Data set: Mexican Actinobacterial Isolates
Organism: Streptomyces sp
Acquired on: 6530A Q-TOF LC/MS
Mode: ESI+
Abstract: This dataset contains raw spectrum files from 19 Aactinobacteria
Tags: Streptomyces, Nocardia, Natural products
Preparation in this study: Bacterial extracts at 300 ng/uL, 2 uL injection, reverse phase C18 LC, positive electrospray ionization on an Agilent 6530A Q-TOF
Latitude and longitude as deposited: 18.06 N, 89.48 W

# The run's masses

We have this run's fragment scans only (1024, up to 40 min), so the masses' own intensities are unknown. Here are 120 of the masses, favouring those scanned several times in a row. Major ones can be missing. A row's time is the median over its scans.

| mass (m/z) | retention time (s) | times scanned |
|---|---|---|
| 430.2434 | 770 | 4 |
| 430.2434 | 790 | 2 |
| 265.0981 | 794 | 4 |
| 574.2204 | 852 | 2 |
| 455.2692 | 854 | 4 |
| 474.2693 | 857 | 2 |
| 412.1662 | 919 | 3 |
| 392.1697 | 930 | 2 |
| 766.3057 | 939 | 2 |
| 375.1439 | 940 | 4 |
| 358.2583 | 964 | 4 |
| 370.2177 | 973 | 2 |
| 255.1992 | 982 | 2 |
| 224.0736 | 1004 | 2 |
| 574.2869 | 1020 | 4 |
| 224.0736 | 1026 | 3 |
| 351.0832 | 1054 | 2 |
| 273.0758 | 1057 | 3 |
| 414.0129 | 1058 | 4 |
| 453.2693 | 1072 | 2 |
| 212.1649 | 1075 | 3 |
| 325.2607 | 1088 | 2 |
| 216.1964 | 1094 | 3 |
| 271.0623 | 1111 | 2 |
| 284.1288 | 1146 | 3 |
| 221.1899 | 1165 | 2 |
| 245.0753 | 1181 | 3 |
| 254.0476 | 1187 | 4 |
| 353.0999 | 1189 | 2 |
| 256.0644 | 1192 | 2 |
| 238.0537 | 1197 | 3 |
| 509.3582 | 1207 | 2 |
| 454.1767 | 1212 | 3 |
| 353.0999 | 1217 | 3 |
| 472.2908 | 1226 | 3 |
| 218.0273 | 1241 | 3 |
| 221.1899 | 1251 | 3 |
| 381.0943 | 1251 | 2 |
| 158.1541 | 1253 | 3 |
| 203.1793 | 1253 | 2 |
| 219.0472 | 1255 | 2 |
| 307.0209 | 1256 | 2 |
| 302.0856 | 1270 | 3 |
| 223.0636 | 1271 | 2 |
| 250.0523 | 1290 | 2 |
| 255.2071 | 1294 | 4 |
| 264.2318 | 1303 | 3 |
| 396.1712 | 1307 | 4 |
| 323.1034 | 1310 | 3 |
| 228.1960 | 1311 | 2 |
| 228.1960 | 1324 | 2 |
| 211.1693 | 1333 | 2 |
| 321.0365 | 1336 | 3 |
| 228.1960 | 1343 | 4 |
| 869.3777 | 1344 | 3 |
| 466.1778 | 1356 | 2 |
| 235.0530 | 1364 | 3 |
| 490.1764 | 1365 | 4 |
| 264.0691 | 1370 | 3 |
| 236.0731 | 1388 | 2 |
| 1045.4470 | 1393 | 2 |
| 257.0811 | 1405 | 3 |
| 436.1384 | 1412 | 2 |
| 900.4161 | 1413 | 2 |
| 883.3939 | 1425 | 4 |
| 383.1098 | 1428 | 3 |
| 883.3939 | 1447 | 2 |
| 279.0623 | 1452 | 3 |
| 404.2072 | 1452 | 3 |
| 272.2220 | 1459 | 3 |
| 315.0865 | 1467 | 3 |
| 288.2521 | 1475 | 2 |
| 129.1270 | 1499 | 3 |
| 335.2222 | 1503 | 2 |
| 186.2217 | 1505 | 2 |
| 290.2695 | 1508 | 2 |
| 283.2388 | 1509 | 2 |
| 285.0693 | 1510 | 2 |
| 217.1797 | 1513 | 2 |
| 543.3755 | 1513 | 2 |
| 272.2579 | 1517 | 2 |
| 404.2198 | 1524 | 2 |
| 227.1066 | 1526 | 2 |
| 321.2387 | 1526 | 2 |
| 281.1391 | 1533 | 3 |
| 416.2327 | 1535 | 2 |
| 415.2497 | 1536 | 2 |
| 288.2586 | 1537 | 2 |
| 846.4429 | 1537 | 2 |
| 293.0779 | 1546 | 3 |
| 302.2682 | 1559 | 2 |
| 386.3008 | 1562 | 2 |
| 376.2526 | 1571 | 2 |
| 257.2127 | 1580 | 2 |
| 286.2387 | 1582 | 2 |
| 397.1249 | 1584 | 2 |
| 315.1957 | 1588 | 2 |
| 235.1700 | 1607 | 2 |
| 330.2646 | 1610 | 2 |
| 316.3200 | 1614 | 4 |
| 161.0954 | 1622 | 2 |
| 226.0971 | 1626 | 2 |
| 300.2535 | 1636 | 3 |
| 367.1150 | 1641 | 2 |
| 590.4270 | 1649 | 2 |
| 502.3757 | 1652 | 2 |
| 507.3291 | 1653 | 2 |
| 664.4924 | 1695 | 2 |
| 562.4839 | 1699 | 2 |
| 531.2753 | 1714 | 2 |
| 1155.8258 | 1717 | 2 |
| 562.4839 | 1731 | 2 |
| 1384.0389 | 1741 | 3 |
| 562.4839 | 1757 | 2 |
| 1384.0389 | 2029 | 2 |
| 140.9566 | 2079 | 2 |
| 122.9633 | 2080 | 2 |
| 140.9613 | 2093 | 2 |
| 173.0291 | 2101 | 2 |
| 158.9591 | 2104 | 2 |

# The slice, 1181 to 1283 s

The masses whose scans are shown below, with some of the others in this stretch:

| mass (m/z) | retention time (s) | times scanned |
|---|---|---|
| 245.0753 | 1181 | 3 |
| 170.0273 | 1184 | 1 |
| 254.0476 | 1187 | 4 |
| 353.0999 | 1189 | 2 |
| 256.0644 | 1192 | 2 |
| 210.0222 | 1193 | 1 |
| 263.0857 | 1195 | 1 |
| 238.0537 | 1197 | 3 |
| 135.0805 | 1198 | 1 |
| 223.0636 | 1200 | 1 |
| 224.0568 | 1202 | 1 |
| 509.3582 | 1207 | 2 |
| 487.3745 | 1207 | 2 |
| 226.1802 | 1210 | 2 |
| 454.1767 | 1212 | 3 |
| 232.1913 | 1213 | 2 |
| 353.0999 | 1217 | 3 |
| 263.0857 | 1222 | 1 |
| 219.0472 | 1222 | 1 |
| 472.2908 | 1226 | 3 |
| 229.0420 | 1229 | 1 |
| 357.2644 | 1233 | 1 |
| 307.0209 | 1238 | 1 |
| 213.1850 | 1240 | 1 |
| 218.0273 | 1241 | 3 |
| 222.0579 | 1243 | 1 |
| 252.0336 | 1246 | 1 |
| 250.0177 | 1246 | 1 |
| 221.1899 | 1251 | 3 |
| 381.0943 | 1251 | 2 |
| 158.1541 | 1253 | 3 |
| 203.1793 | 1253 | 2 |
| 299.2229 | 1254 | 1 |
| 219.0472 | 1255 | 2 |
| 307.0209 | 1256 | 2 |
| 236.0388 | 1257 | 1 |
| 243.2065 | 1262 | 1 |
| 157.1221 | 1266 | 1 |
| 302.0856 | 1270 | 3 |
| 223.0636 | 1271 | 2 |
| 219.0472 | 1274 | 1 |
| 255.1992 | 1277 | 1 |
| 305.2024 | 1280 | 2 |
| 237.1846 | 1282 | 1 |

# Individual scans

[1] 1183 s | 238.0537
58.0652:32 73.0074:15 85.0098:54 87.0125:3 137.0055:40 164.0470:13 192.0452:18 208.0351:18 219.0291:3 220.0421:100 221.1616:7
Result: Level 4: C11H11NO3S | [M+H]+.

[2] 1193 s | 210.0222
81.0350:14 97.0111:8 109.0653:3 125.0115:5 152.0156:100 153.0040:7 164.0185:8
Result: Best formula C9H7NO3S as [M+H]+; not identified further.

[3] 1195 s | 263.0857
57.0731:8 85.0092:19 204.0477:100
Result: Ion formula probably C13H15N2O2S+.

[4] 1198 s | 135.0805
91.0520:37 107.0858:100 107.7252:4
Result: Neutral losses: CO to 107.0858. Ion C9H11O+, likely [M+H]+ of C9H10O; structure open. Likely class: Benzene and substituted derivatives.
Structure candidates for C9H10O [M+H]+, most likely first:
- 2,4-Dimethylbenzaldehyde, Cc1ccc(C=O)c(C)c1, p=0.23
- 3,4-Dimethylbenzaldehyde, Cc1ccc(C=O)cc1C, p=0.17
- 3,5-Dimethylbenzaldehyde, Cc1cc(C)cc(C=O)c1, p=0.05
- 2,5-dimethylbenzaldehyde, Cc1ccc(C)c(C=O)c1, p=0.03
- something else, p=0.52

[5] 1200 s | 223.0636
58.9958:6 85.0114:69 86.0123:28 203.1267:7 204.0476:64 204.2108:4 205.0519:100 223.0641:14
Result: Neutral losses: H2O to 205.0519. Ion formula probably C11H12NO2S+. What was isolated is the M+1 isotope of that ion.

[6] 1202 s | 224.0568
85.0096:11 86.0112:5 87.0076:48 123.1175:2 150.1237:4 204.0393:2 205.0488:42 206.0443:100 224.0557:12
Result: Neutral losses: H2O to 206.0443. Fragments with one fitting formula: 87.0076 C3H3O3+. Formula: undetermined. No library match.

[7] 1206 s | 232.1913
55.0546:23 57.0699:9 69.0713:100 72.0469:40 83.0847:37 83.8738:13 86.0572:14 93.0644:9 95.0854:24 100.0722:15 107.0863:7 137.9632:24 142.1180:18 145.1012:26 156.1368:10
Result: Ion formula probably C12H26NO3+.

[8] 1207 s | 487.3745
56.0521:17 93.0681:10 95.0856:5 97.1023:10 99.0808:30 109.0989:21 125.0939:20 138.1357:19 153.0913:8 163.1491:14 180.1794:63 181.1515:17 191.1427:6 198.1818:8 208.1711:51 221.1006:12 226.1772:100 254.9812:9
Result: Ion formula probably C26H51N2O6+. This scan alone may not settle the call.

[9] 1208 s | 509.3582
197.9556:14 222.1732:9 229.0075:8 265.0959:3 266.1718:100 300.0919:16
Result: Ion formula probably C26H50N2NaO6+. This ion alone may not settle the call.

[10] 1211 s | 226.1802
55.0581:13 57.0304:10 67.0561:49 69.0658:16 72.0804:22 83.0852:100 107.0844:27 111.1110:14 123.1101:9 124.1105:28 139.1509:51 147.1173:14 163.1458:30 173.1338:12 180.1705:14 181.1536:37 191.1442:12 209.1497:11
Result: Neutral losses: H2O + NH3 to 191.1442. Assigned product ions: 124.1105 C8H14N+, 83.0852 C6H11+. Ion formula probably C13H24NO2+. Much of the strong signal is not assigned to this ion.

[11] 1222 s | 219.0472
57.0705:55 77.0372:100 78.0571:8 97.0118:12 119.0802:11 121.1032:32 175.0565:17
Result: Neutral losses: CO2 to 175.0565. [M+H]+ of C12H10O2S; best candidate, uncertain: Diphenylsulfone, O=S(=O)(c1ccccc1)c1ccccc1.
Structure candidates for C12H10O2S [M+H]+, most likely first:
- Diphenylsulfone, O=S(=O)(c1ccccc1)c1ccccc1, p=0.69
- something else, p=0.31

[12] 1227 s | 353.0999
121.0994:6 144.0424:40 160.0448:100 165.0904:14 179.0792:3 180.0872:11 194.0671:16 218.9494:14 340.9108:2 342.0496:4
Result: Assigned ions: 194.0671 C7H16NOS2+, 165.0904 C10H13O2+, 144.0424 C9H6NO+, 121.0994 C9H13+. Ion formula probably C16H21N2O3S2+.

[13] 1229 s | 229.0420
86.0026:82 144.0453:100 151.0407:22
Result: [M+H]+ of C12H8N2OS; best candidate, uncertain: Indothiazinone, O=C(c1nccs1)c1c[nH]c2ccccc12.

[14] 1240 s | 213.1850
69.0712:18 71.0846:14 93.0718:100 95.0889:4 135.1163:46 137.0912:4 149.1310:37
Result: Ion C13H25O2+, likely [M+H]+ of C13H24O2; structure open.

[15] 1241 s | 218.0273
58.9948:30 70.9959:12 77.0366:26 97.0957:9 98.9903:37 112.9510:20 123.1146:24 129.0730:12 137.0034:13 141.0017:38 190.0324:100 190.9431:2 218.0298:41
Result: Ion formula probably C11H8NO2S+.

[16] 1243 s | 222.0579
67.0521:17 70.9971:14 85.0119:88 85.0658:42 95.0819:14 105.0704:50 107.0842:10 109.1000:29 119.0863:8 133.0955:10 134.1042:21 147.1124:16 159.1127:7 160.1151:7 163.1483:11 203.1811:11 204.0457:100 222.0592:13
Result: Neutral losses: H2O to 204.0457. Formula candidates: C11H12NO2S+, score 0.63. Top candidate: [M+H]+ of C11H11NO2S. Assuming C11H12NO2S+: fragment formulas: 204.0457 C11H10NOS+, 105.0704 C8H9+, 85.0658 C5H9O+, 85.0119 C4H5S+. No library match.

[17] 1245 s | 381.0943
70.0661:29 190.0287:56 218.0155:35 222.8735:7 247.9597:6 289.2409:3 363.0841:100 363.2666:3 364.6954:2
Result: Neutral losses: H2O to 363.0841. Fragments with one fitting formula: 70.0661 C4H8N+. Often a marker: 70.0661 (proline immonium); isomers are possible. Formula candidates: C16H17N2O9+, score 0.69; C13H21N2O9S+, score 0.12; C17H21N2O4S2+, score 0.09. Top candidate: [M+H]+ of C16H16N2O9. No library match.

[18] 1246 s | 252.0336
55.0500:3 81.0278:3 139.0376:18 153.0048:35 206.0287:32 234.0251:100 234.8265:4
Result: Neutral losses: CH2O2 to 206.0287. Formula: undetermined. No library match.

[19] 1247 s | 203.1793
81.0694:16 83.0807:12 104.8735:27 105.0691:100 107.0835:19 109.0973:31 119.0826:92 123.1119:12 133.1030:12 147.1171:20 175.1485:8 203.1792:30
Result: Neutral losses: C4H8 to 147.1171. Composition C15H23+; not identified further. Much of the strong signal is not assigned to this ion.

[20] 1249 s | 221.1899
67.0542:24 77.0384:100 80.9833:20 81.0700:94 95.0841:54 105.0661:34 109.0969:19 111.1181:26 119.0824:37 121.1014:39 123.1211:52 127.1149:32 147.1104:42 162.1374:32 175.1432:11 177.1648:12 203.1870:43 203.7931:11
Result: Ion C15H25O+, likely [M+H]+ of C15H24O; structure open.

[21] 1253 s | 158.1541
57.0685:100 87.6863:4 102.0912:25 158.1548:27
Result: Neutral losses: C4H8 to 102.0912. Ion C9H20NO+, likely [M+H]+ of C9H19NO; structure open.

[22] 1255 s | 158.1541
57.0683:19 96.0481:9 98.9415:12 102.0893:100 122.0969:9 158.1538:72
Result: Peaks explained: 102.0893 C5H12NO+, 57.0683 C4H9+. Ion C9H20NO+, likely [M+H]+ of C9H19NO; structure open.

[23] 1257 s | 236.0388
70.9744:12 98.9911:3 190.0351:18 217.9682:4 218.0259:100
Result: Neutral losses: H2O to 218.0259. Formula candidates: C5H11NNaO8+, score 0.64; C11H10NO3S+, score 0.32. Top candidate: [M+Na]+ of C5H11NO8. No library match.

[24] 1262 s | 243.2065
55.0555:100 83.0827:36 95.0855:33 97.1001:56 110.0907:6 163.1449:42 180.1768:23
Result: Formula candidates: C13H27N2O2+, score 0.64. Top candidate: [M+H]+ of C13H26N2O2. Assuming C13H27N2O2+: fragments: 163.1449 C7H19N2O2+, 97.1001 C7H13+, 95.0855 C7H11+, 55.0555 C4H7+. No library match.

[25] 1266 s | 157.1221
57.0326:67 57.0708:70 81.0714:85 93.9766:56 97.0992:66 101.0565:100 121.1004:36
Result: Neutral losses: 2 H2O to 121.1004. Ion C9H17O2+, likely [M+H]+ of C9H16O2; structure open.
Structure candidates for C9H16O2 [M+H]+, most likely first:
- 1,7-Dioxaspiro[5.5]undecane, C1CCC2(CCCCO2)OC1, p=0.25
- Isobutyl angelate, CC=C(C)C(=O)OCC(C)C, p=0.04
- something else, p=0.71

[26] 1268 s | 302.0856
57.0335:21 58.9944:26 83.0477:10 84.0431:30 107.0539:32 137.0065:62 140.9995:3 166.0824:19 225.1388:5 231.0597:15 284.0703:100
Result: Fragments with one fitting formula: 57.0335 C3H5O+. Formula candidates: C16H16NO3S+, score 0.72. Top candidate: [M+H]+ of C16H15NO3S. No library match.

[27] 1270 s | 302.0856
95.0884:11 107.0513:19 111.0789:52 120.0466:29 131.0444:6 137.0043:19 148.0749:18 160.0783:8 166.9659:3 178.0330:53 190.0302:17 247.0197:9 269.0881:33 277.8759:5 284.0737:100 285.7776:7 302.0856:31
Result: Neutral losses: H2O to 284.0737. Formula candidates: C16H16NO3S+, score 0.82. Top candidate: [M+H]+ of C16H15NO3S. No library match.

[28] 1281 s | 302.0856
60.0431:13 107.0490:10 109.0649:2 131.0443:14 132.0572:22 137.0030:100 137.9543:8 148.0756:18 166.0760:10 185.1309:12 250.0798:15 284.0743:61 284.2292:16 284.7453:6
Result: Neutral losses: H2O to 284.0743. Fragments with one fitting formula: 60.0431 C2H6NO+. Formula: undetermined. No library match.

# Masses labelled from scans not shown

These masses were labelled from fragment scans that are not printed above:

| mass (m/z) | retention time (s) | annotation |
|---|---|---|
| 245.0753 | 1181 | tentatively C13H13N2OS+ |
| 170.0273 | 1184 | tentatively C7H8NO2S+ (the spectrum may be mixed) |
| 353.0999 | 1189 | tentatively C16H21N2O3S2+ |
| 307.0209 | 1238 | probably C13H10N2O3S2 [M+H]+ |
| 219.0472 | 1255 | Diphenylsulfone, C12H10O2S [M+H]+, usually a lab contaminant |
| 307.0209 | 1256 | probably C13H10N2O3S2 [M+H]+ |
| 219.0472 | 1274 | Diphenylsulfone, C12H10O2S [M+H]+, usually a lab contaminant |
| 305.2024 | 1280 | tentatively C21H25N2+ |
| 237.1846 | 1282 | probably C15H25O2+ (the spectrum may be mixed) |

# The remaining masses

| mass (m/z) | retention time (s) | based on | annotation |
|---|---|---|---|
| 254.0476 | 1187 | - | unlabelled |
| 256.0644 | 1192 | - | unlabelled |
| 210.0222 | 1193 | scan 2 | probably C9H7NO3S [M+H]+ |
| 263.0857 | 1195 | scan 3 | tentatively C13H15N2O2S+ |
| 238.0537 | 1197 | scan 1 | probably C11H11NO3S [M+H]+ |
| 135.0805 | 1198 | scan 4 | probably C9H10O [M+H]+ |
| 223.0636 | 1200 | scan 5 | perhaps an isotope peak of C11H12NO2S+ |
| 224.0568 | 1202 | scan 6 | unlabelled |
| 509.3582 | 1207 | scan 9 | tentatively C26H50N2NaO6+ |
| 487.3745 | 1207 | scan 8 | tentatively C26H51N2O6+ |
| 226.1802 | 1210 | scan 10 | tentatively C13H24NO2+ (the spectrum may be mixed) |
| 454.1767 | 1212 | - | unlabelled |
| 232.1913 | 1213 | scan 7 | tentatively C12H26NO3+ |
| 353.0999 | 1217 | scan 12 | tentatively C16H21N2O3S2+ |
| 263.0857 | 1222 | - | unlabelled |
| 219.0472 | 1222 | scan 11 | tentatively Diphenylsulfone, C12H10O2S [M+H]+, usually a lab contaminant |
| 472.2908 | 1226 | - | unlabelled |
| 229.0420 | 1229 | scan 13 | tentatively Indothiazinone, C12H8N2OS [M+H]+ |
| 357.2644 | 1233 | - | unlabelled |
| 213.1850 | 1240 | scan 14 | probably C13H24O2 [M+H]+ |
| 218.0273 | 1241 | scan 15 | tentatively C11H8NO2S+ |
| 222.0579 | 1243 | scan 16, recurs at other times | unlabelled (perhaps background, or a peak's tail) |
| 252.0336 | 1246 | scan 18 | unlabelled |
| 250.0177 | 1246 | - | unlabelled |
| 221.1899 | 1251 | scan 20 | probably C15H24O [M+H]+ |
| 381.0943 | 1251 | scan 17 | unlabelled |
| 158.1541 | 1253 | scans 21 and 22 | probably C9H19NO [M+H]+ |
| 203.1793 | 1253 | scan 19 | probably C15H23+ (the spectrum may be mixed) |
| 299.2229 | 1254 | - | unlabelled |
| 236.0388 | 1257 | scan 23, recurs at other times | unlabelled (perhaps background, or a peak's tail) |
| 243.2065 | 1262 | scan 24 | unlabelled |
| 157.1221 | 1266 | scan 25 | probably C9H16O2 [M+H]+ |
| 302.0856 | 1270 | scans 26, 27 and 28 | unlabelled |
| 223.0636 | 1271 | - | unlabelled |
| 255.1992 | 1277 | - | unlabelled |